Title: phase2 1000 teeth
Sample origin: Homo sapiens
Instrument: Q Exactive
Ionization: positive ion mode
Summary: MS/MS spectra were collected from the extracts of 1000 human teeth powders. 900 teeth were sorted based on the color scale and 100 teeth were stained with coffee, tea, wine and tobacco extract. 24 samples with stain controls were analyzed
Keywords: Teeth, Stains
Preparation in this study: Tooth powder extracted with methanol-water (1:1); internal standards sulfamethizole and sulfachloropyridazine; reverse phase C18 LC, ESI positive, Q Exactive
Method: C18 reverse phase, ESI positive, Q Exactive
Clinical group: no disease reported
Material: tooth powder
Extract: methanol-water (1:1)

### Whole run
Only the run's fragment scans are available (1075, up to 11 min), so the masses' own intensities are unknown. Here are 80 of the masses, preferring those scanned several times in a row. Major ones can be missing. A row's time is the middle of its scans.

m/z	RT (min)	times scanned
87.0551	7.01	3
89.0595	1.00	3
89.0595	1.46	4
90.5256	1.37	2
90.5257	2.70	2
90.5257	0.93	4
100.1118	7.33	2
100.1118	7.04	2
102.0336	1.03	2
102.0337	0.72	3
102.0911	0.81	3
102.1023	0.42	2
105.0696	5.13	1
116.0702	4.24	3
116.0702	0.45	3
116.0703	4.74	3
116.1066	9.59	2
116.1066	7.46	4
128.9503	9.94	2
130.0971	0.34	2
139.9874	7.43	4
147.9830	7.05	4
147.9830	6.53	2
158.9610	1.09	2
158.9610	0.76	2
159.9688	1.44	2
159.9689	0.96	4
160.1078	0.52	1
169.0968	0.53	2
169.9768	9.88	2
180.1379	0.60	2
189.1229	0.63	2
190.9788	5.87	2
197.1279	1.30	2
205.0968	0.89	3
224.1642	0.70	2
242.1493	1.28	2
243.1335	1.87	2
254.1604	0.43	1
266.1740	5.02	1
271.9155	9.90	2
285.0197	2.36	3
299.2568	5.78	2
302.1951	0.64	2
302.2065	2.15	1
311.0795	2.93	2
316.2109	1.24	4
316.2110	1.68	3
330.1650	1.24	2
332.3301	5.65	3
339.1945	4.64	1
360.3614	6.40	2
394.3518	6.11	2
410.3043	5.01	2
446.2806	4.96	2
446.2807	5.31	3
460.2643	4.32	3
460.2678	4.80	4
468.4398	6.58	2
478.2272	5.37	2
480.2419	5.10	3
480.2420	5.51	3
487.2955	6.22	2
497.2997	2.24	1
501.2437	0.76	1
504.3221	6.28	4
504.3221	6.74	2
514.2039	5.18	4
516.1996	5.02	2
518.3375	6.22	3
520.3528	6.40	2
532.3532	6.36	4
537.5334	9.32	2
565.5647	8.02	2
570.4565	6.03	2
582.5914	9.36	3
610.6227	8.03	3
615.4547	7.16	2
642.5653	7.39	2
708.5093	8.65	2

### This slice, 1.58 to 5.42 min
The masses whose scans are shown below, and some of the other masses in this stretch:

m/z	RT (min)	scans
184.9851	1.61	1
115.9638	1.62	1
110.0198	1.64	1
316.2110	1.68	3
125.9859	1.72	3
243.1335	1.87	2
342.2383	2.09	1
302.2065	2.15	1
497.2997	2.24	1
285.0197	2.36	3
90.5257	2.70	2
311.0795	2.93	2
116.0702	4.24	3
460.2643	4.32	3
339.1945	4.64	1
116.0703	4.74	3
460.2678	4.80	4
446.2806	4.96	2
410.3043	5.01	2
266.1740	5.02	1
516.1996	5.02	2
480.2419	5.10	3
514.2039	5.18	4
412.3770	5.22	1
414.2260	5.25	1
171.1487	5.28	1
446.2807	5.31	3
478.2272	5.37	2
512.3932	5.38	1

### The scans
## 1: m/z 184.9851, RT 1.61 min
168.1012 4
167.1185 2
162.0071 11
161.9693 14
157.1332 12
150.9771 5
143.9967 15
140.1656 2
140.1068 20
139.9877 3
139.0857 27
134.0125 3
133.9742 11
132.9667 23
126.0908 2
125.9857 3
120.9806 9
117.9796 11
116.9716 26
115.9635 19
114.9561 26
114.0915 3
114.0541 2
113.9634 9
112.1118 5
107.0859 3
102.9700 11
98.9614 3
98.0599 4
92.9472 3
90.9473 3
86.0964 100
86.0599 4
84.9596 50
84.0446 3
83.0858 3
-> Reads as inorganic or metal-containing ion. This scan alone may not settle the call. Estimated probability 0.78.

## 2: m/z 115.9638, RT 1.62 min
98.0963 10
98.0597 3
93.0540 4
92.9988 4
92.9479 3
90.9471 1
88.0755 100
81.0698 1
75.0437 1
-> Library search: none. Formula: undetermined.

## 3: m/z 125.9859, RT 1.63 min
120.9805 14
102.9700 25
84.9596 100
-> Reads as calcium adduct ion (CaC3H4NO2+). Estimated probability 0.65.

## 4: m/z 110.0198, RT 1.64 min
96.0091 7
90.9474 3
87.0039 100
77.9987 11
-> Reads as inorganic or metal-containing ion. This scan alone may not settle the call. Estimated probability 0.90.

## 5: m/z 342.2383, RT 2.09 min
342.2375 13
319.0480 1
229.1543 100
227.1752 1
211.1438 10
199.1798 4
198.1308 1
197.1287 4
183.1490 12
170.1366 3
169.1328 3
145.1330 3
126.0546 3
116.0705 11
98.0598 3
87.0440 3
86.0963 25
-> Tentative: diprotin A (C17H31N3O4, [M+H]+), C(C)(CC)C(N)C(=O)N1CCCC1C(=O)NC(C(=O)O)C(C)CC, or a close isomer. Compound class: Organic acids and derivatives > Carboxylic acids and derivatives.
Assigned peaks: 86.0963 C5H12N+ | 98.0598 C5H8NO+ | 126.0546 C6H8NO2+ | 183.1490 C10H19N2O+ | 211.1438 C11H19N2O2+ | 229.1543 C11H21N2O3+ | 342.2375 C17H32N3O4+ precursor

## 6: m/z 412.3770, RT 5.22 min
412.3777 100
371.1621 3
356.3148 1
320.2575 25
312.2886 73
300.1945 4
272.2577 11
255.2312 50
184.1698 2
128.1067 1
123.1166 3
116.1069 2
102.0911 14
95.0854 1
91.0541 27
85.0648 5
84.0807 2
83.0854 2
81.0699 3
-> Ion C25H50NO3+, likely [M+H]+ of C25H49NO3; structure open. Estimated probability 0.88. Class: Fatty Acyls.
Chance of each structure for C25H49NO3 [M+H]+: CCCCCCCCCCCCCC(=O)OCCN1C(C)(C)CC(O)CC1(C)C (in silico): 18% | none of these: 82%
Assigned peaks: 85.0648 C5H9O+ | 91.0541 C7H7+ | 102.0911 C5H12NO+ | 123.1166 C9H15+ | 255.2312 C16H31O2+ | 272.2577 C16H34NO2+ | 312.2886 C19H38NO2+ | 412.3777 C25H50NO3+ precursor

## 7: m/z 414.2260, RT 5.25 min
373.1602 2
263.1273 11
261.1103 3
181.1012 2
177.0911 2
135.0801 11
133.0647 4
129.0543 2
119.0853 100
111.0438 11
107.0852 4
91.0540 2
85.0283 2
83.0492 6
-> Ion formula C24H32NO5+; adduct and structure open. Estimated probability 0.96.
Assigned peaks: 83.0492 C5H7O+ | 107.0852 C8H11+ | 111.0438 C6H7O2+ | 119.0853 C9H11+ | 135.0801 C9H11O+ | 263.1273 C15H19O4+

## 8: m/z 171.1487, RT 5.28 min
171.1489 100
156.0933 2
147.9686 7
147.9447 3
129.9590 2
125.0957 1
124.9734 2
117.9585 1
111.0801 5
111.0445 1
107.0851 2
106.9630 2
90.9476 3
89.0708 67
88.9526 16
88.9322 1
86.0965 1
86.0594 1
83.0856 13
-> Ion C9H19N2O+, likely [M+H]+ of C9H18N2O; structure open. Estimated probability 0.94.
Assigned peaks: 83.0856 C6H11+ (loss of C3H8N2O) | 89.0708 C3H9N2O+ (loss of C6H10) | 111.0801 C7H11O+ (loss of C2H8N2) | 171.1489 C9H19N2O+ precursor

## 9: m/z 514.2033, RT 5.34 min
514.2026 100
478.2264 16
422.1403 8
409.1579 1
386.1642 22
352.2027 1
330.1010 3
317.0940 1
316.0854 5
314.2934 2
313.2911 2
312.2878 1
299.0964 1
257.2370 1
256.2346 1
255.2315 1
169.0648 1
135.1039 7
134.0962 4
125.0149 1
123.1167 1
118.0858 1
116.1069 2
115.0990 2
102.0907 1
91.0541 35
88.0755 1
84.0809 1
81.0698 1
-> Ion formula C25H33NNaO9+; adduct and structure open. Another ion of the same compound would help confirm this. Estimated probability 0.97.
Assigned peaks: 91.0541 C7H7+ | 116.1069 C6H14NO+ | 134.0962 C9H12N+ | 135.1039 C9H13N+• | 422.1403 C18H25NNaO9+ (loss of C7H8) | 514.2026 C25H33NNaO9+ precursor

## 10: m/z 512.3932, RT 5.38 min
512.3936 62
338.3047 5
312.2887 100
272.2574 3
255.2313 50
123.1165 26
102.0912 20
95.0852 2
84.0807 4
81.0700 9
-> Tentative composition C29H54NO6+. Estimated probability 0.77.
Assigned peaks: 81.0700 C6H9+ | 84.0807 C5H10N+ | 102.0912 C5H12NO+ | 123.1165 C9H15+ | 255.2313 C16H31O2+ | 312.2887 C19H38NO2+ | 338.3047 C21H40NO2+ | 512.3936 C29H54NO6+ precursor

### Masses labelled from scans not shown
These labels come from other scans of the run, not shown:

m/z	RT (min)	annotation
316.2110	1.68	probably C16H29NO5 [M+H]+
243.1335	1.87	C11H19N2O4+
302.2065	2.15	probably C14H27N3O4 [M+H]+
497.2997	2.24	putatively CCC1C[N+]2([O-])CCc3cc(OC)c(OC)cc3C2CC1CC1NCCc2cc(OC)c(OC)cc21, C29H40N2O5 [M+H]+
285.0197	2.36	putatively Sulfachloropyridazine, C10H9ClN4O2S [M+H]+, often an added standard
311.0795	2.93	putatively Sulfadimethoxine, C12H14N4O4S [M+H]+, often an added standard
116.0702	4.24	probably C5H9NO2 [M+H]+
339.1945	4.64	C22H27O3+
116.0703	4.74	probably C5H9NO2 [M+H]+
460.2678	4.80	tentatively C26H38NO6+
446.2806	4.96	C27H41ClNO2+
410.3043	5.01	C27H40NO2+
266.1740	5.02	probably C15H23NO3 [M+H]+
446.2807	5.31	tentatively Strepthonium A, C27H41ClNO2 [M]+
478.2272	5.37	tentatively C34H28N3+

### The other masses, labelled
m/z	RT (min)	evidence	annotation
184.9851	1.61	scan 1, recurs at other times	probably an inorganic or metal-containing ion (perhaps background, or a peak's tail)
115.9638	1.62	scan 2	unknown
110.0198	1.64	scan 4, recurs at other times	probably an inorganic or metal-containing ion (perhaps background, or a peak's tail)
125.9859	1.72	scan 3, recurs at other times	probably a calcium adduct ion (perhaps background, or a peak's tail)
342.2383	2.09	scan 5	tentatively diprotin A or an isomer, C17H31N3O4 [M+H]+
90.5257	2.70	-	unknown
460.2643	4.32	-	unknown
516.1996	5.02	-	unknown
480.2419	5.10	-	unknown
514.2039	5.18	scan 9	probably C25H33NNaO9+
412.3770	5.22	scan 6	probably C25H49NO3 [M+H]+
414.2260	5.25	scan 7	C24H32NO5+
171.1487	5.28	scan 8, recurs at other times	probably C9H18N2O [M+H]+ (perhaps background, or a peak's tail)
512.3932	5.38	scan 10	tentatively C29H54NO6+